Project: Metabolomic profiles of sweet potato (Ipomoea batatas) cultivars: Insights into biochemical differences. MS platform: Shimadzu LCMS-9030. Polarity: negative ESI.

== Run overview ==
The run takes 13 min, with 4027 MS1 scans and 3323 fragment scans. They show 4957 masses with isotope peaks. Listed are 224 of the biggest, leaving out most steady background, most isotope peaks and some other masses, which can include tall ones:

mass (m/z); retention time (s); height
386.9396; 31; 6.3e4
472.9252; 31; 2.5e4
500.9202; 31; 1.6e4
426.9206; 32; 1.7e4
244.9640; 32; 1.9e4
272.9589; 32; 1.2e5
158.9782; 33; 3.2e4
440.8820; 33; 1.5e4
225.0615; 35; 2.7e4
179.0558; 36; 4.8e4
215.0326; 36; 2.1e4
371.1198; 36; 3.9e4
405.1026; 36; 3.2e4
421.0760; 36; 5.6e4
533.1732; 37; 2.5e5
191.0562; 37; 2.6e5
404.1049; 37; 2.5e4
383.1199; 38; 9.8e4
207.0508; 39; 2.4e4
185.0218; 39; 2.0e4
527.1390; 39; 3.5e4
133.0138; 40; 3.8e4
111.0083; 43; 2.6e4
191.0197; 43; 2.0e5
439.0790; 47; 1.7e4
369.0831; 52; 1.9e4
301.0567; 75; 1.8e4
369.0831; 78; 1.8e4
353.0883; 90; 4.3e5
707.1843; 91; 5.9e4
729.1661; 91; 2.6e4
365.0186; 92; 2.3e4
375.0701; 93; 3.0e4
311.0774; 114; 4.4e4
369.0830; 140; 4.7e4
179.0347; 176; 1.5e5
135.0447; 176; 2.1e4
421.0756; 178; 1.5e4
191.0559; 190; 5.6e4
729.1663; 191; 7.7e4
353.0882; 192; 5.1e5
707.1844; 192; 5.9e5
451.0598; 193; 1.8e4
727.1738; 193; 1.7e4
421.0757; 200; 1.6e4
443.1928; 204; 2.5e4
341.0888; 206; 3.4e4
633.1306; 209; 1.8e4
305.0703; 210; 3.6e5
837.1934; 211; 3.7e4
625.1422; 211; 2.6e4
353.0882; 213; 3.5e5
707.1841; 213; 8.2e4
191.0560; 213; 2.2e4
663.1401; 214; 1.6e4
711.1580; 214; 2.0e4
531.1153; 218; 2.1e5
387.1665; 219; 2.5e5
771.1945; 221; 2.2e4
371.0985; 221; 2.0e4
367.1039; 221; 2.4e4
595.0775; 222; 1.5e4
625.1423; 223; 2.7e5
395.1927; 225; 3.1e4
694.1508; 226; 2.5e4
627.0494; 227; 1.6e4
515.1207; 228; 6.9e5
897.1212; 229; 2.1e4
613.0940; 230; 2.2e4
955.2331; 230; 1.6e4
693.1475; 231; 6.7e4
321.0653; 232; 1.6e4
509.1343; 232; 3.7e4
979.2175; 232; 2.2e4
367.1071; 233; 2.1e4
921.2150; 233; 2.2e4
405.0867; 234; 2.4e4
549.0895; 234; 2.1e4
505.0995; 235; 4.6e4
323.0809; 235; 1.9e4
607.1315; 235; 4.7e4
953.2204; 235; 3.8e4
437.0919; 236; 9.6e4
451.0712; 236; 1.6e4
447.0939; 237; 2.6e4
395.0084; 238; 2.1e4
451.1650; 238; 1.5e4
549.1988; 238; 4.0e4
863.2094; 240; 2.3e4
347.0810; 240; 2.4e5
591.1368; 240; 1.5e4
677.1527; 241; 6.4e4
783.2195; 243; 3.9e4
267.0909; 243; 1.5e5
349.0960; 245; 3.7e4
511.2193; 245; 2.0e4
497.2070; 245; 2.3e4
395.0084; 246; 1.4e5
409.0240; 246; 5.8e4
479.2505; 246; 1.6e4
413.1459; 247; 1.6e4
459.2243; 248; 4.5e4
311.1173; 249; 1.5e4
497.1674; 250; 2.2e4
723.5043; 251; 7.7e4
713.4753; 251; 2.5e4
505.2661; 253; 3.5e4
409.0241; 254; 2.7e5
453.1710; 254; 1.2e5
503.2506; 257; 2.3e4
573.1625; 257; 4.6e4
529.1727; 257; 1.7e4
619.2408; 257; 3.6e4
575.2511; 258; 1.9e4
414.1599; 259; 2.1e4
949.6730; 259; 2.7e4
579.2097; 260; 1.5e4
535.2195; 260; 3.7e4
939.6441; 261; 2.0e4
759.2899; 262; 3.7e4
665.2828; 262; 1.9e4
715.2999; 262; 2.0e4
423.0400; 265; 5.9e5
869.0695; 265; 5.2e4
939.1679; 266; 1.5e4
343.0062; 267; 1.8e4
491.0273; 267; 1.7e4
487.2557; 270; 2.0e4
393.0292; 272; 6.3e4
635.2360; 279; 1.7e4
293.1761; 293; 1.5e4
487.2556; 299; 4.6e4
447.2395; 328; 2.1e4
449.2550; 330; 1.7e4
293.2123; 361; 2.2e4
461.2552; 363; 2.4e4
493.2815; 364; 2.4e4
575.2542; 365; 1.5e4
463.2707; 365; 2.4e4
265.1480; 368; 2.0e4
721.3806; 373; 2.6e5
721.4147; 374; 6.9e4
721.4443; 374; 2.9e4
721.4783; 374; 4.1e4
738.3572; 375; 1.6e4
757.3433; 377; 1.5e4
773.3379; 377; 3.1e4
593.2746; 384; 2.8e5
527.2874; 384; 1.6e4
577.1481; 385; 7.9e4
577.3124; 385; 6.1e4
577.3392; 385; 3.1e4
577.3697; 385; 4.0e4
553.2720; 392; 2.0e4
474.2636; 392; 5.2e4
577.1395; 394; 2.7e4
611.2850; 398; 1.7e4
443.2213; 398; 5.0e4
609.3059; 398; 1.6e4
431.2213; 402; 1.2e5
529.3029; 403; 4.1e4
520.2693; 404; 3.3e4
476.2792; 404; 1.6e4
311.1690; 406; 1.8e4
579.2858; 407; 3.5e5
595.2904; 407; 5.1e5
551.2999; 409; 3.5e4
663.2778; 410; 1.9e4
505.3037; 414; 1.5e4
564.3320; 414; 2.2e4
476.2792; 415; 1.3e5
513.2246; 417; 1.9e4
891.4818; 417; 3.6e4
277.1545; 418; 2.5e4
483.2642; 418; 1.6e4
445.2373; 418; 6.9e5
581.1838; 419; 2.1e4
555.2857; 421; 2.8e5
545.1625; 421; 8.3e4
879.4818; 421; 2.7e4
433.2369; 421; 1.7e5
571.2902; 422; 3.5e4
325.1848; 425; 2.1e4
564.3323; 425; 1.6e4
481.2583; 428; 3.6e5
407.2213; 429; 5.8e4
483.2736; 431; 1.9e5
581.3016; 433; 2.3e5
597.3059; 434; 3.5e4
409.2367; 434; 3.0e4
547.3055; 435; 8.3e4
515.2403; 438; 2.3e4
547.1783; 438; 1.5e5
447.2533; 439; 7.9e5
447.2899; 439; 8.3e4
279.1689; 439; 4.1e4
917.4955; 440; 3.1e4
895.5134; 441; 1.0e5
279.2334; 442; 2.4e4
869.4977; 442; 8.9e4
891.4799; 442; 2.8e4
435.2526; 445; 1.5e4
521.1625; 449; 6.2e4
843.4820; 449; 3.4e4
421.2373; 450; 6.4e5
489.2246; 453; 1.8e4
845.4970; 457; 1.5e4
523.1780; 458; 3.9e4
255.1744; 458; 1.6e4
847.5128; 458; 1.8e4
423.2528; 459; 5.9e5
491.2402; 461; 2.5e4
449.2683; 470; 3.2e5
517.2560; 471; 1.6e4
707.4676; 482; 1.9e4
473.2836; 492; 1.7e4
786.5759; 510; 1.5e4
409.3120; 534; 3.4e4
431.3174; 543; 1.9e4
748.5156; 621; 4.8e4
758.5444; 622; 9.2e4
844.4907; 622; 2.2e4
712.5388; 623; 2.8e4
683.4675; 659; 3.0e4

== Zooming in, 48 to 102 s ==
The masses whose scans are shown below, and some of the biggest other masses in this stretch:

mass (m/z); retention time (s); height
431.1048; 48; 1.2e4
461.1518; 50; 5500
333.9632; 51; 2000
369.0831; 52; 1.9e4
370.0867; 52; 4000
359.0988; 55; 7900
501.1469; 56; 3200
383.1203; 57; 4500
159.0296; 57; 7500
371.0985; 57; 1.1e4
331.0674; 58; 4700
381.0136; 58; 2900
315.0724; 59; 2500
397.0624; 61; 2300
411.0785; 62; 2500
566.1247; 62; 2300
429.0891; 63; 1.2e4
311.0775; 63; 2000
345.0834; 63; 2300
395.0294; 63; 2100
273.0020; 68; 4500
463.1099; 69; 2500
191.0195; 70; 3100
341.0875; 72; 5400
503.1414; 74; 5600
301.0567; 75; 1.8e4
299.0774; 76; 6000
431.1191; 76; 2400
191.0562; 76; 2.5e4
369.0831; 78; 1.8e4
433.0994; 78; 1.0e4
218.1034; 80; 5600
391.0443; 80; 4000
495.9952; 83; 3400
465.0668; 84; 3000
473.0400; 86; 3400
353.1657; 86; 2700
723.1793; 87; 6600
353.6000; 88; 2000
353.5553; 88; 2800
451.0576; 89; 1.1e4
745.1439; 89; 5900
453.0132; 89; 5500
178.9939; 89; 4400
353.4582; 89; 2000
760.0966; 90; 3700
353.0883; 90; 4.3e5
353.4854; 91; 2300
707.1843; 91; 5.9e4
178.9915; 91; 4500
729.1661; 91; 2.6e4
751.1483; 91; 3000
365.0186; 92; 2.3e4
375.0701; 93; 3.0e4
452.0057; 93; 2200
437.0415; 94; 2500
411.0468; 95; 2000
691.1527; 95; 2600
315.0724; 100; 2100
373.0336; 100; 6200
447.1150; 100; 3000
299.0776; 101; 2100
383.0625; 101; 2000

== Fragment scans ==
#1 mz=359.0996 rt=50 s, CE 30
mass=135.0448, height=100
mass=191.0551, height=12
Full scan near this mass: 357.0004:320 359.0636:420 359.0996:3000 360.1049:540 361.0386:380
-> Ion formula probably C15H19O10-.
Assigned peaks: 191.0551 = C7H11O6-; 135.0448 = C8H7O2-

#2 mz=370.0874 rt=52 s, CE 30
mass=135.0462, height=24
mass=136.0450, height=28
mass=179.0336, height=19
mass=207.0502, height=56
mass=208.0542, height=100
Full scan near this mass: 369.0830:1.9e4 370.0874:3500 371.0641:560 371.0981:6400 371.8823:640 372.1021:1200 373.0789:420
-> Composition C16H17O10-; not identified further. The selected precursor is its M+1 isotope peak.

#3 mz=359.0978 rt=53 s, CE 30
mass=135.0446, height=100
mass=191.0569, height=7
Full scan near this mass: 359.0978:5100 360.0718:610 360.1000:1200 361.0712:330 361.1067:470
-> Ion formula probably C15H19O10-.
Assigned peaks: 191.0569 = C7H11O6-; 135.0446 = C8H7O2-

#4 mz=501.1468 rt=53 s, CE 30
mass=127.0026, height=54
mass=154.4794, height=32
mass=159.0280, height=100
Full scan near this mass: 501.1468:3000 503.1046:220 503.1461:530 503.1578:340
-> Ion formula probably C18H29O16-. This scan alone may not settle the call. Much of the strong signal is not assigned to this ion.

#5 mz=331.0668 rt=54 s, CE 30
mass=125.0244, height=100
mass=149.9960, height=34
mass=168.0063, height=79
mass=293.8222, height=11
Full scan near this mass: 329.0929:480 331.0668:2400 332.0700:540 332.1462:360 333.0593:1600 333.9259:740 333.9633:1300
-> Likely formula C13H16O10 ([M-H]-, ion C13H15O10-).
Assigned peaks: 168.0063 = C7H4O5-•; 125.0244 = C6H5O3-

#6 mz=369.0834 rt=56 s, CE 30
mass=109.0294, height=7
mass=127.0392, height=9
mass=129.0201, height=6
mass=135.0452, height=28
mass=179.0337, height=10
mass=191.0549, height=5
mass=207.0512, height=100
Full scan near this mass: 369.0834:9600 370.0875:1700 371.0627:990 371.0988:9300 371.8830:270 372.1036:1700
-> Likely formula C16H18O10 ([M-H]-, ion C16H17O10-).
Chance of each structure for C16H18O10 [M-H]-: O=C(C=Cc1ccc(O)c(O)c1)OC1CC(O)(C(=O)O)C(O)C(O)C1O 0.13; O=C(C=Cc1ccc(O)c(O)c1)OC1C(O)C(O)CC(O)(C(=O)O)C1O (in silico) 0.06; not listed 0.81
Assigned peaks: 207.0512 = C7H11O7-; 135.0452 = C8H7O2-; 129.0201 = C5H5O4-; 127.0392 = C6H7O3-; 109.0294 = C6H5O2-

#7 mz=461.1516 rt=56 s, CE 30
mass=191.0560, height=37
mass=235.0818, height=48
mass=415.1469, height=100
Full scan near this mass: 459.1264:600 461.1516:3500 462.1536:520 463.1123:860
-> Composition C16H29O15-; not identified further.
Assigned peaks: 415.1469 = C15H27O13- (loss of CH2O2); 235.0818 = C9H15O7-; 191.0560 = C7H11O6-

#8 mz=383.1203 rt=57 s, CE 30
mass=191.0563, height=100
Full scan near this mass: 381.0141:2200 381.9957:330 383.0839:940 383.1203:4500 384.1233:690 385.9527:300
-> Composition C14H23O12-; not identified further.
Assigned peaks: 191.0563 = C7H11O6-

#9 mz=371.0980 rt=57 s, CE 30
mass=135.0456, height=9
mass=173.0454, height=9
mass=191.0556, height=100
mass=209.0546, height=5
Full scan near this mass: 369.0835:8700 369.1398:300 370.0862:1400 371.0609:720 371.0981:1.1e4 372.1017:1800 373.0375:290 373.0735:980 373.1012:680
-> Likely formula C16H20O10 ([M-H]-, ion C16H19O10-).
Chance of each structure for C16H20O10 [M-H]-: O=C(CC(O)c1ccc(O)c(O)c1)OC1CC(O)(C(=O)O)CC(O)C1O 0.25; O=C(O)C(Cc1ccc(O)c(O)c1)OC1CC(O)(C(=O)O)CC(O)C1O 0.03; not listed 0.72
Assigned peaks: 191.0556 = C7H11O6-; 173.0454 = C7H9O5-; 135.0456 = C8H7O2-

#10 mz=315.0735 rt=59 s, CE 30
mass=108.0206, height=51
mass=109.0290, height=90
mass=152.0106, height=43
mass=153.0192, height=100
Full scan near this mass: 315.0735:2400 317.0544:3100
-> Tentatively 2,3-dihydroxybenzoic acid 3-O-glucoside, O=C(O)c1cccc(OC2OC(CO)C(O)C(O)C2O)c1O or a related isomer (C13H16O9, [M-H]-). Class: Organooxygen compounds.
Chance of each structure for C13H16O9 [M-H]-: 2,3-dihydroxybenzoic acid 3-O-glucoside, O=C(O)c1cccc(OC2OC(CO)C(O)C(O)C2O)c1O 0.18; Protocatechuic acid 3-glucoside, O=C(O)c1ccc(O)c(OC2OC(CO)C(O)C(O)C2O)c1 0.09; Protocatechuic acid 4-O-beta-glucoside, O=C(O)c1ccc(OC2OC(CO)C(O)C(O)C2O)c(O)c1 0.06; not listed 0.67
Assigned peaks: 153.0192 = C7H5O4-; 152.0106 = C7H4O4-•; 109.0290 = C6H5O2-

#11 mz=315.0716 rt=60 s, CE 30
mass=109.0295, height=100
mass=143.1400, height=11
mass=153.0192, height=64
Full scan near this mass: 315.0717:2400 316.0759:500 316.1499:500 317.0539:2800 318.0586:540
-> Tentatively 2,3-dihydroxybenzoic acid 3-O-glucoside, O=C(O)c1cccc(OC2OC(CO)C(O)C(O)C2O)c1O or a related isomer (C13H16O9, [M-H]-).
Chance of each structure for C13H16O9 [M-H]-: 2,3-dihydroxybenzoic acid 3-O-glucoside, O=C(O)c1cccc(OC2OC(CO)C(O)C(O)C2O)c1O 0.18; Protocatechuic acid 3-glucoside, O=C(O)c1ccc(O)c(OC2OC(CO)C(O)C(O)C2O)c1 0.09; Protocatechuic acid 4-O-beta-glucoside, O=C(O)c1ccc(OC2OC(CO)C(O)C(O)C2O)c(O)c1 0.06; not listed 0.67
Assigned peaks: 153.0192 = C7H5O4-; 109.0295 = C6H5O2-

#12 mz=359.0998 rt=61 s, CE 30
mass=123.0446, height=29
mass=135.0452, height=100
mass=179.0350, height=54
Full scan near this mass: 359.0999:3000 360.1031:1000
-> Likely formula C15H20O10 ([M-H]-, ion C15H19O10-).
Assigned peaks: 179.0350 = C9H7O4-; 135.0452 = C8H7O2-; 123.0446 = C7H7O2-

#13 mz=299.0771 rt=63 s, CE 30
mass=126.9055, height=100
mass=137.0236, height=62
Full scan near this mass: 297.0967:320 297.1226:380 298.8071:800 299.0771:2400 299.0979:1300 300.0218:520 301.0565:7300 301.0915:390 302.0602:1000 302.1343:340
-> Ion formula probably C13H15O8-. This ion alone may not settle the call. Much of the strong signal is not assigned to this ion.

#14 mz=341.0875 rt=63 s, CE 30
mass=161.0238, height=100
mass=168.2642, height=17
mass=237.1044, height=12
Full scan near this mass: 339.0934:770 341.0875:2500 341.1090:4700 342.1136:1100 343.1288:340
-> Likely formula C15H18O9 ([M-H]-, ion C15H17O9-). This scan alone may not settle the call. The spectrum may be mixed.
Chance of each structure for C15H18O9 [M-H]-: Caffeic acid hexoside, O=C(C=Cc1ccc(O)c(O)c1)OC1OC(CO)C(O)C(O)C1O 0.08; O=CC(OC(=O)C=Cc1ccc(O)c(O)c1)C(O)C(O)C(O)CO 0.03; not listed 0.89
Assigned peaks: 161.0238 = C9H5O3-

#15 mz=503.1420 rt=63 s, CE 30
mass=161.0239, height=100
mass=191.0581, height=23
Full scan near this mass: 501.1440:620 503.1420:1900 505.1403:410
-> Ion formula probably C21H27O14-. This scan alone may not settle the call.
Chance of each structure: O=C(C=Cc1ccc(O)c(O)c1)OC1C(OC2(CO)OC(CO)C(O)C2O)OC(CO)C(O)C1O as [M-H]- 0.28; CC(=O)OCC(COC(=O)C=Cc1ccc(O)c(O)c1)OC1OC(CO)C(O)C(O)C1O as [M+HCOO]- 0.10; O=C(C=Cc1ccc(O)c(O)c1)OCC1OC(OC2C(O)OC(CO)C(O)C2O)C(O)C(O)C1O as [M-H]- 0.04; not listed 0.58
Assigned peaks: 161.0239 = C9H5O3-

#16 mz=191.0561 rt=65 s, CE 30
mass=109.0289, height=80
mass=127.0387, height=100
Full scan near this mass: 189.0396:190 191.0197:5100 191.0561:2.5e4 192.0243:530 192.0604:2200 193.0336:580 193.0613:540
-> Likely formula C6H10O4 ([M+HCOO]-, ion C7H11O6-).

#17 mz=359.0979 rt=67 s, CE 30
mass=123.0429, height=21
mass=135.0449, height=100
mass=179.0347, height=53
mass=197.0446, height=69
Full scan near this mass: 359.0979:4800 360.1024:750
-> Tentatively O=C(O)C(O)Cc1ccc(OC2OC(CO)C(O)C(O)C2O)c(O)c1 or a related isomer (C15H20O10, [M-H]-).
Assigned peaks: 197.0446 = C9H9O5-; 179.0347 = C9H7O4-; 135.0449 = C8H7O2-

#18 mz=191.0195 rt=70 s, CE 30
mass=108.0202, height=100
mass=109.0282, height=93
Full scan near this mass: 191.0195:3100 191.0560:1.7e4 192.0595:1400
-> Composition C6H7O7-; not identified further. This scan alone may not settle the call. The spectrum may be mixed.

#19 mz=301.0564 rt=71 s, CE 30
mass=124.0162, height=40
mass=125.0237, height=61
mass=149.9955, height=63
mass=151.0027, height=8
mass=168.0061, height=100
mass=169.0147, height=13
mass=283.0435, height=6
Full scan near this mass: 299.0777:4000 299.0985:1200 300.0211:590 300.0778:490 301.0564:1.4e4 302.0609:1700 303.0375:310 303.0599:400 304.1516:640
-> Likely formula C12H14O9 ([M-H]-, ion C12H13O9-).
Assigned peaks: 169.0147 = C7H5O5-; 168.0061 = C7H4O5-•; 125.0237 = C6H5O3-; 124.0162 = C6H4O3-•

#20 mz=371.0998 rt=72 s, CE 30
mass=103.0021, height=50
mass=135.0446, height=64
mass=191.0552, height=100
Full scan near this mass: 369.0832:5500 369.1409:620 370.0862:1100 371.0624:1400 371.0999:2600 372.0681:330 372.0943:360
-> Ion formula probably C16H19O10-.
Chance of each structure for C16H20O10 [M-H]-: O=C(CC(O)c1ccc(O)c(O)c1)OC1CC(O)(C(=O)O)CC(O)C1O 0.27; O=C(O)C(Cc1ccc(O)c(O)c1)OC1CC(O)(C(=O)O)CC(O)C1O 0.04; not listed 0.69
Assigned peaks: 191.0552 = C7H11O6-; 135.0446 = C8H7O2-

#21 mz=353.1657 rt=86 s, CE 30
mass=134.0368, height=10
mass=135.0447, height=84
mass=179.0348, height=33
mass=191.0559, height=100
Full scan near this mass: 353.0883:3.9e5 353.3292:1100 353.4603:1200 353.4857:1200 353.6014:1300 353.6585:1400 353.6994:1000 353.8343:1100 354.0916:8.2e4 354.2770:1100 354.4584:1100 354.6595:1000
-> Ranked ion formulas (unconfirmed): C15H29O7S-, score 0.27. The spectrum may be mixed.

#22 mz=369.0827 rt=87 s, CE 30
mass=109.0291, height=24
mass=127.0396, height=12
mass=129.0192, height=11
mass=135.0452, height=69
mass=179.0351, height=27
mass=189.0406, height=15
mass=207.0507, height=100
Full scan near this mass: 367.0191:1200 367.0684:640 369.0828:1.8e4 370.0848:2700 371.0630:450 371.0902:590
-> Likely formula C16H18O10 ([M-H]-, ion C16H17O10-).
Chance of each structure for C16H18O10 [M-H]-: O=C(C=Cc1ccc(O)c(O)c1)OC1CC(O)(C(=O)O)C(O)C(O)C1O 0.21; O=C(C=Cc1ccc(O)c(O)c1)OC1C(O)C(O)CC(O)(C(=O)O)C1O (in silico) 0.09; not listed 0.70
Assigned peaks: 207.0507 = C7H11O7-; 189.0406 = C7H9O6-; 179.0351 = C9H7O4-; 135.0452 = C8H7O2-; 129.0192 = C5H5O4-; 127.0396 = C6H7O3-; 109.0291 = C6H5O2-

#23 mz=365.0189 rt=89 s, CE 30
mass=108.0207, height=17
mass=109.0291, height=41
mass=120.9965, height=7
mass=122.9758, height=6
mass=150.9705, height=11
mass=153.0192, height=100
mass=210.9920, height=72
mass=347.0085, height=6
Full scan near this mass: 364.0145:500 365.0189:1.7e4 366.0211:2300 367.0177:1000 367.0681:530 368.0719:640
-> Composition C12H13O11S-; not identified further.
Assigned peaks: 347.0085 = C12H11O10S- (loss of H2O); 210.9920 = C5H7O7S-; 153.0192 = C7H5O4-; 150.9705 = C3H3O5S-; 122.9758 = C2H3O4S-; 120.9965 = C3H5O3S-; 109.0291 = C6H5O2-; 108.0207 = C6H4O2-•

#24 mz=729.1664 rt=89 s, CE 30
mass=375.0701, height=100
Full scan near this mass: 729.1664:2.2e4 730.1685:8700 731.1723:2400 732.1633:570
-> Composition C32H34NaO18-; not identified further. This ion alone may not settle the call.
Assigned peaks: 375.0701 = C16H16NaO9-

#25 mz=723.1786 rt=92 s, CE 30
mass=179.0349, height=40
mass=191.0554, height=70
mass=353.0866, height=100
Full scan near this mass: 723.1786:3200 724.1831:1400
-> Ion formula probably C32H35O19-. Class: Organooxygen compounds.
Assigned peaks: 353.0866 = C16H17O9-; 191.0554 = C7H11O6-; 179.0349 = C9H7O4-

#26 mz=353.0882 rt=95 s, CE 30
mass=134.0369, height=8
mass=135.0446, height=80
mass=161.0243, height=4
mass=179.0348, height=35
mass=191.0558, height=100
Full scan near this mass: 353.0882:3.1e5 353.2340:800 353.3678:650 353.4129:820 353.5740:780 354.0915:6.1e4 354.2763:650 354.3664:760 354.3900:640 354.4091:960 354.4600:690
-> [M-H]- of Chlorogenic Acid (C16H18O9); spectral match. C1(O)CC(O)(C(=O)O)CC(OC(=O)C=Cc2ccc(O)c(O)c2)C1O Stereochemistry is not determined.
Assigned peaks: 191.0558 = C7H11O6- quinate; 179.0348 = C9H7O4- caffeate; 161.0243 = C9H5O3- (*C(=O)C=Cc1ccc(O)c(O)c1); 135.0446 = C8H7O2- (*C=Cc1ccc(O)c(O)c1)

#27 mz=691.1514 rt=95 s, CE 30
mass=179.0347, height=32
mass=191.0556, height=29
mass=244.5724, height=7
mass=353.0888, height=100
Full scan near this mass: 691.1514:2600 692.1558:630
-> Likely formula C31H32O18 ([M-H]-, ion C31H31O18-). Class: Organooxygen compounds.
Assigned peaks: 353.0888 = C16H17O9-; 191.0556 = C7H11O6-; 179.0347 = C9H7O4-

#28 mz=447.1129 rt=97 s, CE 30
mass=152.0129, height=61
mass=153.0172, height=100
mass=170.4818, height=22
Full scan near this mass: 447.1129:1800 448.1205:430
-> Composition C18H23O13-; not identified further. This scan alone may not settle the call. Much of the strong signal is not assigned to this ion.

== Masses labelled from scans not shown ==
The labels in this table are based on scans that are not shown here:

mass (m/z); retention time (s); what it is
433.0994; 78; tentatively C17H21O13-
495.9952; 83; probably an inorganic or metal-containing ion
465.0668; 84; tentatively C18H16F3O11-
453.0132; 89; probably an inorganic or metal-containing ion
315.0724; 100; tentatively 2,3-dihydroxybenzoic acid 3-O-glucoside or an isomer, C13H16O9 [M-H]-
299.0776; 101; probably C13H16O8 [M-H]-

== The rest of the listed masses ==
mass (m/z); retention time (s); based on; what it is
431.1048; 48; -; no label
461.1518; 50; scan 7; C16H29O15-
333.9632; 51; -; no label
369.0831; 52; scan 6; probably C16H18O10 [M-H]-
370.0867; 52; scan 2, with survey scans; probably an isotope peak of 369.0831
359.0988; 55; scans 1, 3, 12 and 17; tentatively O=C(O)C(O)Cc1ccc(OC2OC(CO)C(O)C(O)C2O)c(O)c1 or an isomer, C15H20O10 [M-H]-
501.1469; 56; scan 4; tentatively C18H29O16- (the spectrum may be mixed)
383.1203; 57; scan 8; C14H23O12-
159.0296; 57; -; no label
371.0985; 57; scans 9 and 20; probably C16H20O10 [M-H]-
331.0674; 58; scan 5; probably C13H16O10 [M-H]-
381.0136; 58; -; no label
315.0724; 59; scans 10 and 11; tentatively 2,3-dihydroxybenzoic acid 3-O-glucoside or an isomer, C13H16O9 [M-H]-
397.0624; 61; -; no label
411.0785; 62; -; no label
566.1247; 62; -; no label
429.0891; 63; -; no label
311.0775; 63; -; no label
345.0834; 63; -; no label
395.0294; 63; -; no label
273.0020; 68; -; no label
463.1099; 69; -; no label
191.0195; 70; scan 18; probably C6H7O7- (the spectrum may be mixed)
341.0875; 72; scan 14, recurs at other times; probably C15H18O9 [M-H]- (the spectrum may be mixed) (perhaps background, or a peak's tail)
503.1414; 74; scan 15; tentatively C21H27O14-
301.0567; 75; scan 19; probably C12H14O9 [M-H]-
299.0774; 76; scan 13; tentatively C13H15O8- (the spectrum may be mixed)
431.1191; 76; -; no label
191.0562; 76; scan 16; probably C6H10O4 [M+HCOO]-
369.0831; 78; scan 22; probably C16H18O10 [M-H]-
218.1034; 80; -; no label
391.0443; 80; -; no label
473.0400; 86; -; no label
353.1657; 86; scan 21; no label
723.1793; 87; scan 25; tentatively C32H35O19-
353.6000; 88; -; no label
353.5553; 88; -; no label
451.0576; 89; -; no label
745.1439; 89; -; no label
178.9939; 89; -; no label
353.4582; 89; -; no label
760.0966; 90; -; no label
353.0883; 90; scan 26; putatively Chlorogenic Acid, C16H18O9 [M-H]-
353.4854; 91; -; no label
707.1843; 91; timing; probably [2M-H]- of the molecule that gives 353.0883 (putatively Chlorogenic Acid)
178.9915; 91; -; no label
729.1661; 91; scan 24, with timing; probably [2M+Na-2H]- of the molecule that gives 353.0883 (putatively Chlorogenic Acid)
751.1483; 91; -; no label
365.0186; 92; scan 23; C12H13O11S-
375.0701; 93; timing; probably [M+Na-2H]- of the molecule that gives 353.0883 (putatively Chlorogenic Acid)
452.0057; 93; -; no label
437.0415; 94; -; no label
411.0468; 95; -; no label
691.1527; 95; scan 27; probably C31H32O18 [M-H]-
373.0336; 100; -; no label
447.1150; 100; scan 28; probably C18H23O13- (the spectrum may be mixed)
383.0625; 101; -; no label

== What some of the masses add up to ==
- At 90 s, 4 masses probably come from one molecule, putatively Chlorogenic Acid (C16H18O9): 353.0883 [M-H]-, 375.0701 [M+Na-2H]-, 707.1843 [2M-H]- and 729.1661 [2M+Na-2H]-.